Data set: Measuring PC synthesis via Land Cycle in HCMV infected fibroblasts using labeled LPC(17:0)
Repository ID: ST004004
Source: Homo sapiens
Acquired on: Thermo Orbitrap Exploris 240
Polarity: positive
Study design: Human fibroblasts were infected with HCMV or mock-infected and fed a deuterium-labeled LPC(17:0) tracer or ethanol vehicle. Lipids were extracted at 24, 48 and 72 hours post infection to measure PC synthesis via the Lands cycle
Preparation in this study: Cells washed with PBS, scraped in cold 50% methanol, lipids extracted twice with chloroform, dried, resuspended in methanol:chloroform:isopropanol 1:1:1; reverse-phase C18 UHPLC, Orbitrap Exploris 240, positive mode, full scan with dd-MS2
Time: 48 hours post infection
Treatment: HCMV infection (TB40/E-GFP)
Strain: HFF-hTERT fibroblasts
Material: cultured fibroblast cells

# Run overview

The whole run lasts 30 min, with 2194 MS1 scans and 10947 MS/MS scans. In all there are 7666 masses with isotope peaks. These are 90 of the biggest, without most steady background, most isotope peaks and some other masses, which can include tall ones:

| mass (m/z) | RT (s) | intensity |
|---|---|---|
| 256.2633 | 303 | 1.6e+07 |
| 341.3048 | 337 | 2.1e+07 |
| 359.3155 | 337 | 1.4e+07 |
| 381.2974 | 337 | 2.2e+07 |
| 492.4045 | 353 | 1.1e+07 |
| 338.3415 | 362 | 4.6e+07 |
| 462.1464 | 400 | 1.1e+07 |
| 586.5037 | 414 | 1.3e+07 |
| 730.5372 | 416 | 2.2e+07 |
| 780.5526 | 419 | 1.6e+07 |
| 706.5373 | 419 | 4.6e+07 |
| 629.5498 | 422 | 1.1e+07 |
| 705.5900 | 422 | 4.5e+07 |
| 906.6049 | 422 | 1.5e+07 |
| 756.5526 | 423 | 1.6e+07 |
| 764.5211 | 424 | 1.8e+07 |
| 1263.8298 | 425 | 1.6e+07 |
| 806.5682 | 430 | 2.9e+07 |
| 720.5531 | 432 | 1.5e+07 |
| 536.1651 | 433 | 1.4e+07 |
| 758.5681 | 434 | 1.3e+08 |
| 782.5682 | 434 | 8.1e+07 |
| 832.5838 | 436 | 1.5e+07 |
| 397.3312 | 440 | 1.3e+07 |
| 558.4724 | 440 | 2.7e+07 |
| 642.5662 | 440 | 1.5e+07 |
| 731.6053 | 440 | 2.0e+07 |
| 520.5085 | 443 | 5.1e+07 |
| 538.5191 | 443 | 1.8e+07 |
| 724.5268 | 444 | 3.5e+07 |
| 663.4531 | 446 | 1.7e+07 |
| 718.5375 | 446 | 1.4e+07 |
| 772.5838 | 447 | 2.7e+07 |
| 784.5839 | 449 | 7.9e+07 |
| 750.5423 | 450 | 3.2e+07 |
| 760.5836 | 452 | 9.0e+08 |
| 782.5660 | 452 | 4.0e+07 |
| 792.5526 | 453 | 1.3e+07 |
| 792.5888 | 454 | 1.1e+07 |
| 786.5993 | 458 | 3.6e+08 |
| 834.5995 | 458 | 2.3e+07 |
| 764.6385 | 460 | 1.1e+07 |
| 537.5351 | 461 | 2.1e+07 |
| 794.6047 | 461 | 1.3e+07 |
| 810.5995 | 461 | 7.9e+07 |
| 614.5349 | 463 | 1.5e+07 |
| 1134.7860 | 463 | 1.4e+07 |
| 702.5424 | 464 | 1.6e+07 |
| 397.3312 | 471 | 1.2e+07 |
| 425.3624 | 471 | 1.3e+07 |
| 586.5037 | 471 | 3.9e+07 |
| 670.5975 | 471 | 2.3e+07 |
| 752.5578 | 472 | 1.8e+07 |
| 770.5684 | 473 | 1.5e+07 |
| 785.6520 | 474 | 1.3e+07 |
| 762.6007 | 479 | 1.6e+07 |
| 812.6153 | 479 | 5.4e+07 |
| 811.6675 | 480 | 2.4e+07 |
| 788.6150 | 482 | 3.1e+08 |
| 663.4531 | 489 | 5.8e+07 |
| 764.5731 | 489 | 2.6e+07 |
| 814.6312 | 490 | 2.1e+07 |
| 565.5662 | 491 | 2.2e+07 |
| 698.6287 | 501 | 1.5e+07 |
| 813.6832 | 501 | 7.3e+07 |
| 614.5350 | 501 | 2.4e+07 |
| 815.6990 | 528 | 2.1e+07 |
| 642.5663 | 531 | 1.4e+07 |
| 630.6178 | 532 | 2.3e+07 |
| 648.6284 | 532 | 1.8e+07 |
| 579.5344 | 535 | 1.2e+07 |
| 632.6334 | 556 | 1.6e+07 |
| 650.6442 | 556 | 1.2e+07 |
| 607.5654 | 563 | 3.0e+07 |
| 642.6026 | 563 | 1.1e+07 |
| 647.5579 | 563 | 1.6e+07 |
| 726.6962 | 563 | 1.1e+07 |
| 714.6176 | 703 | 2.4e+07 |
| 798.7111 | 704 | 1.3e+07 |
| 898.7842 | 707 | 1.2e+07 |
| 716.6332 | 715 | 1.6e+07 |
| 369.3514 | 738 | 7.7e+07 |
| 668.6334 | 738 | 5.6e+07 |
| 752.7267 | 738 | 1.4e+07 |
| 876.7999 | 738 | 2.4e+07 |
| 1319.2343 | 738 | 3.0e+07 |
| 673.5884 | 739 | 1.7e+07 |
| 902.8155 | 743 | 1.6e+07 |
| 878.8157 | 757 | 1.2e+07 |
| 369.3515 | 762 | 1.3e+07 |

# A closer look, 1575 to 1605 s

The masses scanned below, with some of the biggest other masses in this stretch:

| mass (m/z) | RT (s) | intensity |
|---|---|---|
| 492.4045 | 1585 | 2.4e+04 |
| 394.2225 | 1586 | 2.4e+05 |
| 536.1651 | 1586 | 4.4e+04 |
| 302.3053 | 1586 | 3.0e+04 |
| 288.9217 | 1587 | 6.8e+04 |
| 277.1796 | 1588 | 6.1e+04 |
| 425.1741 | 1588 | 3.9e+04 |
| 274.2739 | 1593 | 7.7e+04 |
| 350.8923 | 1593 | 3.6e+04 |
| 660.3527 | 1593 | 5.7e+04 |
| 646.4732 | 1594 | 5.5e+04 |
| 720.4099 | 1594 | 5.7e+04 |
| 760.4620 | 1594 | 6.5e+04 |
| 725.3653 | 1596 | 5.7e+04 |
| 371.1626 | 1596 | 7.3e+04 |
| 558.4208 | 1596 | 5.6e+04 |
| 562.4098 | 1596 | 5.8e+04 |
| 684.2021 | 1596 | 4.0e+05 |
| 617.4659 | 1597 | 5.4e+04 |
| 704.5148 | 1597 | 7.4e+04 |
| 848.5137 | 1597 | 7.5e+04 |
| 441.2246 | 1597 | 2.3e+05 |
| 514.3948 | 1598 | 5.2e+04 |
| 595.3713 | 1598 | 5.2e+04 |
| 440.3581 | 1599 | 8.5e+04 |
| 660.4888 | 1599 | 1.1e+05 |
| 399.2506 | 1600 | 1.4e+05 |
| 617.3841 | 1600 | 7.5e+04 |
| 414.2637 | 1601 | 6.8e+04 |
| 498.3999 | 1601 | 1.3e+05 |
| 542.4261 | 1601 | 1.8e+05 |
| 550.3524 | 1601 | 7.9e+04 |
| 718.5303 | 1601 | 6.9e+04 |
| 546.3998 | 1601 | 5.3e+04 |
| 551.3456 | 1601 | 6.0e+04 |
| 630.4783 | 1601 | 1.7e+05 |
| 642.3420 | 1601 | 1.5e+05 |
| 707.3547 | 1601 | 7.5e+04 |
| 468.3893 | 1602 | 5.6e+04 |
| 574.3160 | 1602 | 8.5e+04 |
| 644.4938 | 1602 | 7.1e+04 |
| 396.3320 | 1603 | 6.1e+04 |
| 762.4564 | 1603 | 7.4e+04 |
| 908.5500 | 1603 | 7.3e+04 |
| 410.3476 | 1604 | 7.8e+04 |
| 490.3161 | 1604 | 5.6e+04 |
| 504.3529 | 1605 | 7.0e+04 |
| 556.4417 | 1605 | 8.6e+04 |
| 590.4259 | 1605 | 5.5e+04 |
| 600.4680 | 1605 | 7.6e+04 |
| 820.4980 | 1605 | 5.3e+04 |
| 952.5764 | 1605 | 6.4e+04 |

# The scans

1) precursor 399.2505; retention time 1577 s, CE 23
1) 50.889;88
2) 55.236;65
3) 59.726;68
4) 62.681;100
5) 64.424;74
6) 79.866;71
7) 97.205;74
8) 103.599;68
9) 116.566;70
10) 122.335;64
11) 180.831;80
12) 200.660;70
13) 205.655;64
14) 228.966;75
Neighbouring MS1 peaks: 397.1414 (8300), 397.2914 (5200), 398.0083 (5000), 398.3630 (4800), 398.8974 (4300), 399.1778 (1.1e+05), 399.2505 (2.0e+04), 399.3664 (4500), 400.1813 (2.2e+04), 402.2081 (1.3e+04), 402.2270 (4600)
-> Composition C18H40O7P+; not identified further. This scan alone may not settle the call. The spectrum may be mixed.

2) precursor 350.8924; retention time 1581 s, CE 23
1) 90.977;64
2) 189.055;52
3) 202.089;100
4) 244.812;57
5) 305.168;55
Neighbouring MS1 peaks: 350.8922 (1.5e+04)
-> Reads as inorganic or metal-containing ion. This scan alone may not settle the call.

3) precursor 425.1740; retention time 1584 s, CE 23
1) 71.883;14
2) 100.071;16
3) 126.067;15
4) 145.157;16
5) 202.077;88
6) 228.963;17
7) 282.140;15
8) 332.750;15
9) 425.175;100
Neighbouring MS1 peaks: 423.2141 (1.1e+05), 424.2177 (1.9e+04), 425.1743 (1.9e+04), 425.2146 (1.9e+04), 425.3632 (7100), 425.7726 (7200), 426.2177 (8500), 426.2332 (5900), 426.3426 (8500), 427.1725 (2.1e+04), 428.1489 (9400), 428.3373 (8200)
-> Tentative composition C28H25O4+. May be an in-source fragment. The spectrum may be mixed.

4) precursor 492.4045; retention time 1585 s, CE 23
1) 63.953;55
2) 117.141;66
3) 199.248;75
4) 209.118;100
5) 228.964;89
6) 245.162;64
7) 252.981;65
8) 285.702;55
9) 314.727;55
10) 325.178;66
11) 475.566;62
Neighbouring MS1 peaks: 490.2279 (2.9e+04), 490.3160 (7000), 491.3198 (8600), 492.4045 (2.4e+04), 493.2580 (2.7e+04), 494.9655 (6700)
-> Tentative composition C30H54NO4+. Some main peaks are unassigned, so the spectrum may be mixed.

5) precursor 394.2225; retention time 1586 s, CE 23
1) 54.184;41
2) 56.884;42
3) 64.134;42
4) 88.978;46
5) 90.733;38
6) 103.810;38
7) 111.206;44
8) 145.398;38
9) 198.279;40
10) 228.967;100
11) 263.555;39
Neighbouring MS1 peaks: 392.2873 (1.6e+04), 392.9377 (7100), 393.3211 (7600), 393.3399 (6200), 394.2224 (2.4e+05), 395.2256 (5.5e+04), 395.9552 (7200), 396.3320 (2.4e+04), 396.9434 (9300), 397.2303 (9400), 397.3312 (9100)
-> Tentative composition C21H32NO6+. Another ion of the same compound would help confirm this. Some main peaks are unassigned, so the spectrum may be mixed.

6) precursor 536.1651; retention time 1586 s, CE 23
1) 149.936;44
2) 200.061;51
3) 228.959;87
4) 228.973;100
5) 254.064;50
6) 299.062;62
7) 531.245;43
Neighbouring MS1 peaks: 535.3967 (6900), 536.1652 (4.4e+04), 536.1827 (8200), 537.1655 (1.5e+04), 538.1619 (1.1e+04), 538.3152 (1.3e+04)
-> Reads as siloxane background ion. This scan alone may not settle the call.

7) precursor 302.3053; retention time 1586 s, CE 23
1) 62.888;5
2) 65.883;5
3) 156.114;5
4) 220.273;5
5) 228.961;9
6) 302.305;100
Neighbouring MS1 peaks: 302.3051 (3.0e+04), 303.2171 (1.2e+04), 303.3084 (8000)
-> Tentative composition C18H40NO2+.

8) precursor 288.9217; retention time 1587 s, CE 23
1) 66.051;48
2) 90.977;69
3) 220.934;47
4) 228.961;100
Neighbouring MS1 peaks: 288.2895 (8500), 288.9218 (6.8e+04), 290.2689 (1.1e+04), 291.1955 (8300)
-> Reads as inorganic or metal-containing ion.

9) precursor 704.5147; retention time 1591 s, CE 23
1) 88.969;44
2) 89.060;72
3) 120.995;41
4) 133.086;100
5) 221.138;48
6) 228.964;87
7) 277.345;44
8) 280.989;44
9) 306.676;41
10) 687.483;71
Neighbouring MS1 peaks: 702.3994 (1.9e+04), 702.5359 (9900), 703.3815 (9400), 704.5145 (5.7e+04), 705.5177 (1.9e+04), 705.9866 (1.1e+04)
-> Fragment formulas: 221.138 C10H21O5+, 133.086 C6H13O3+, 89.060 C4H9O2+. Ion C34H74NO13+, likely [M+NH4]+ of C34H70O13; structure open. Some main peaks are unassigned, so the spectrum may be mixed.

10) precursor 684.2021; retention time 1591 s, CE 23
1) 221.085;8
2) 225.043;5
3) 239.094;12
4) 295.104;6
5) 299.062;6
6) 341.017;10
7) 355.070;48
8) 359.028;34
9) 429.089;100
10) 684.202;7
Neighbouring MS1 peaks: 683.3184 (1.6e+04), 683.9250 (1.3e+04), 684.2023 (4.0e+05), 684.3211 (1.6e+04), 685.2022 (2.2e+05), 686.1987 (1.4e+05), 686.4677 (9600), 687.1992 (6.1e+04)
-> Reads as siloxane background ion.

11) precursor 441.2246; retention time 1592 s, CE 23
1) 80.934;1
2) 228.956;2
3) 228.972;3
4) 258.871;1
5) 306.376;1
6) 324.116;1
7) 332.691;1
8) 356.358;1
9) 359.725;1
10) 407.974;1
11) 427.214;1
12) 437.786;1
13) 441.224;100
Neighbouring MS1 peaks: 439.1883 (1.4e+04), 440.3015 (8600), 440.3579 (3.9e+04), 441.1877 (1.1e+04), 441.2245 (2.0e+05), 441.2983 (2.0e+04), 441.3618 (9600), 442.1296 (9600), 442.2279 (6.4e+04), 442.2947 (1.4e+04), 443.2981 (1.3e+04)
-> Tentative composition C24H34NaO6+. Another ion of the same compound would help confirm this.

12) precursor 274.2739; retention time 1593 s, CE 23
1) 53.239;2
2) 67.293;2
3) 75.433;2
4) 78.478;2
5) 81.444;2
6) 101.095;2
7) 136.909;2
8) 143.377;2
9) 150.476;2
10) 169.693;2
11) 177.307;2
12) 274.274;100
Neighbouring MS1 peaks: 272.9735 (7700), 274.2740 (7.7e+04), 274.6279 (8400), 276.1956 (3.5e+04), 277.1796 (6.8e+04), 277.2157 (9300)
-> Tentative composition C16H36NO2+. This scan alone may not settle the call.

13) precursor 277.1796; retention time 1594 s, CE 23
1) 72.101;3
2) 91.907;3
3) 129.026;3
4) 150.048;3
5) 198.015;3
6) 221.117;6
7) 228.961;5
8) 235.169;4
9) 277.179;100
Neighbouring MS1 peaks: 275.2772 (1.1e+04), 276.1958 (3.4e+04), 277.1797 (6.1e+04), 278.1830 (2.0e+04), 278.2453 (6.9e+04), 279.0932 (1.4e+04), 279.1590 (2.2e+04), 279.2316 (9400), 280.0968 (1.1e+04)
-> Assigned ions: 235.169 C15H23O2+, 221.117 C13H17O3+. Tentative composition C17H25O3+.

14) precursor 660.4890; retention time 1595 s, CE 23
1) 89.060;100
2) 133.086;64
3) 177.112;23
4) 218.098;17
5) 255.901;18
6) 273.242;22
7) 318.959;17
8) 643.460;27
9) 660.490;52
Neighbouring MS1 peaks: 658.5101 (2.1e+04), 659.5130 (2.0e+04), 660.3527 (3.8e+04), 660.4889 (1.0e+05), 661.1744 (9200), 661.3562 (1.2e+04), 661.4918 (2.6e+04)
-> Fragment formulas: 177.112 C8H17O4+, 133.086 C6H13O3+, 89.060 C4H9O2+. Ion C32H70NO12+, likely [M+NH4]+ of C32H66O12; structure open. Class: Organooxygen compounds.
Structure candidates for C32H66O12 [M+NH4]+, most likely first: CCCCCCCCCCOCCOCCOCCOCCOCCOCCOCCOCCOCCOCCOCCO: 44% | not listed: 56%

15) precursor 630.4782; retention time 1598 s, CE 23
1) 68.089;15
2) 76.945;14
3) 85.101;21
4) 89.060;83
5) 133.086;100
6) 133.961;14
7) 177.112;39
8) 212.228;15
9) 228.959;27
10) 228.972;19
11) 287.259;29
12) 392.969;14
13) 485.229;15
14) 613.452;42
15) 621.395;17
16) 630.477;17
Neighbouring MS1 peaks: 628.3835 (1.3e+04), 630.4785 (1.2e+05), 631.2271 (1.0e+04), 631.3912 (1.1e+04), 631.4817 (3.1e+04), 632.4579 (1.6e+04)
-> Ion C31H68NO11+, likely [M+NH4]+ of C31H64O11; structure open.
Structure candidates for C31H64O11 [M+NH4]+, most likely first: CCCCCCCCCCCOCCOCCOCCOCCOCCOCCOCCOCCOCCOCCO: 51% | not listed: 49%

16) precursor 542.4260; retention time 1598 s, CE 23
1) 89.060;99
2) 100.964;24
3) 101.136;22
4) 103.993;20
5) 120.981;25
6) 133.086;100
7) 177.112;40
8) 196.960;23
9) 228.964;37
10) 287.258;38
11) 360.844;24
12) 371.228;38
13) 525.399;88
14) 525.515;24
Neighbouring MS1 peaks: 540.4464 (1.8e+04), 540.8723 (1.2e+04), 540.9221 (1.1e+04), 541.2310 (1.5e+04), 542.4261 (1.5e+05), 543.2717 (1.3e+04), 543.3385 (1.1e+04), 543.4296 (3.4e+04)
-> Assigned ions: 525.399 C27H57O9+, 177.112 C8H17O4+, 133.086 C6H13O3+, 89.060 C4H9O2+. Ion C27H60NO9+, likely [M+NH4]+ of C27H56O9; structure open.
Structure candidates for C27H56O9 [M+NH4]+, most likely first: CCCCCCCCCCCOCCOCCOCCOCCOCCOCCOCCOCCO: 30% | not listed: 70%

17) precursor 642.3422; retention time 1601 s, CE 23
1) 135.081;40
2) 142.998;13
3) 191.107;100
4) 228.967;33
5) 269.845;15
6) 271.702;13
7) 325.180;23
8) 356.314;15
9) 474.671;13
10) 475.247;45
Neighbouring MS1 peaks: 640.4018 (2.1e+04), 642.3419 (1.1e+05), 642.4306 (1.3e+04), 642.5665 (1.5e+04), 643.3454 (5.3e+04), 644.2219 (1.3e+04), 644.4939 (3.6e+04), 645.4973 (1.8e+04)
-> Peaks explained: 475.247 C30H35O5+, 325.180 C21H25O3+, 191.107 C12H15O2+, 142.998 C5H3O5+, 135.081 C9H11O+. Ion C39H48NO7+, likely [M+NH4]+ of C39H44O7; structure open.
Structure candidates for C39H44O7 [M+NH4]+, most likely first: CC(C)(c1ccc(OCC(O)COc2ccc(C(C)(C)c3ccc(OCC4CO4)cc3)cc2)cc1)c1ccc(OCC2CO2)cc1: 46% | not listed: 54%

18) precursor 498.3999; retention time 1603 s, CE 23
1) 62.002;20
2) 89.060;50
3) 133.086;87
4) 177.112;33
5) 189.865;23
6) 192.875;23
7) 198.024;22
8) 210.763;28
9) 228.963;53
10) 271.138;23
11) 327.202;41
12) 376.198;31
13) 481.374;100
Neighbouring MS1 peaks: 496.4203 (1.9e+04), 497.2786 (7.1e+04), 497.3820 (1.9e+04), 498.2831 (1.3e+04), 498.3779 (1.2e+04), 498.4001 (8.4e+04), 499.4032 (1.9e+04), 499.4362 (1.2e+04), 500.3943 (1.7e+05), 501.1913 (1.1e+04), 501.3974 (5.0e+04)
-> Composition C25H56NO8+; not identified further.

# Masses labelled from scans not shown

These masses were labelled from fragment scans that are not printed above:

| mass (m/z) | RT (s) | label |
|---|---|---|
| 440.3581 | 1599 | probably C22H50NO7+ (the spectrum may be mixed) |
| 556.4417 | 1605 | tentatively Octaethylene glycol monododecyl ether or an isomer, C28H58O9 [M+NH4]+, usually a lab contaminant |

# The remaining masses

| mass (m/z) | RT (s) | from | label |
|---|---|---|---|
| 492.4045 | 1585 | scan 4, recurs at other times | tentatively C30H54NO4+ (the spectrum may be mixed) (perhaps background, or a peak's tail) |
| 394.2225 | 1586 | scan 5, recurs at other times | tentatively C21H32NO6+ (the spectrum may be mixed) (perhaps background, or a peak's tail) |
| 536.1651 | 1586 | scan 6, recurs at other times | probably a siloxane background ion (perhaps background, or a peak's tail) |
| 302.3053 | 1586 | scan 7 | tentatively C18H40NO2+ |
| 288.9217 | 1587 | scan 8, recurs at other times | probably an inorganic or metal-containing ion (perhaps background, or a peak's tail) |
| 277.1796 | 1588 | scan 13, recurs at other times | tentatively C17H25O3+ (perhaps background, or a peak's tail) |
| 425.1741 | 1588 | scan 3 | tentatively C28H25O4+ (the spectrum may be mixed) |
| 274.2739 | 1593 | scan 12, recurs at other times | tentatively C16H36NO2+ (perhaps background, or a peak's tail) |
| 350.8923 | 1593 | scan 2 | probably an inorganic or metal-containing ion |
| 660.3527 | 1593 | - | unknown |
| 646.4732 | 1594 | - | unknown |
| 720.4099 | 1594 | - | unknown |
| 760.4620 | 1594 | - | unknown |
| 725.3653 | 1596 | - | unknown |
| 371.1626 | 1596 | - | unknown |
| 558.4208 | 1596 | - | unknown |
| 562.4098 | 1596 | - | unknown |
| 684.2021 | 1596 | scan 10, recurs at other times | probably a siloxane background ion (perhaps background, or a peak's tail) |
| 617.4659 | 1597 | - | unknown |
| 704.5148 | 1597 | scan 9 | probably C34H70O13 [M+NH4]+ (the spectrum may be mixed) |
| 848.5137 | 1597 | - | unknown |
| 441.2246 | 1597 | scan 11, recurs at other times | tentatively C24H34NaO6+ (perhaps background, or a peak's tail) |
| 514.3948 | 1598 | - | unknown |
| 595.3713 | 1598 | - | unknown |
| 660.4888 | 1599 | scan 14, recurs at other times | probably C32H66O12 [M+NH4]+ (perhaps background, or a peak's tail) |
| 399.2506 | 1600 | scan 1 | probably C18H40O7P+ (the spectrum may be mixed) |
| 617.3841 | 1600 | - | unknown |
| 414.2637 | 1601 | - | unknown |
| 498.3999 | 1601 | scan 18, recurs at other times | C25H56NO8+ (perhaps background, or a peak's tail) |
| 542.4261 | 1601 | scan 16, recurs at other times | probably C27H56O9 [M+NH4]+ (perhaps background, or a peak's tail) |
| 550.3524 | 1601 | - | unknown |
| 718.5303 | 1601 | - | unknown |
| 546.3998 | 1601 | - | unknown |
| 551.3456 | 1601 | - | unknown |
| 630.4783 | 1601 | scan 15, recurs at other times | probably C31H64O11 [M+NH4]+ (perhaps background, or a peak's tail) |
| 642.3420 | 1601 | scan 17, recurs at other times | probably C39H44O7 [M+NH4]+ (perhaps background, or a peak's tail) |
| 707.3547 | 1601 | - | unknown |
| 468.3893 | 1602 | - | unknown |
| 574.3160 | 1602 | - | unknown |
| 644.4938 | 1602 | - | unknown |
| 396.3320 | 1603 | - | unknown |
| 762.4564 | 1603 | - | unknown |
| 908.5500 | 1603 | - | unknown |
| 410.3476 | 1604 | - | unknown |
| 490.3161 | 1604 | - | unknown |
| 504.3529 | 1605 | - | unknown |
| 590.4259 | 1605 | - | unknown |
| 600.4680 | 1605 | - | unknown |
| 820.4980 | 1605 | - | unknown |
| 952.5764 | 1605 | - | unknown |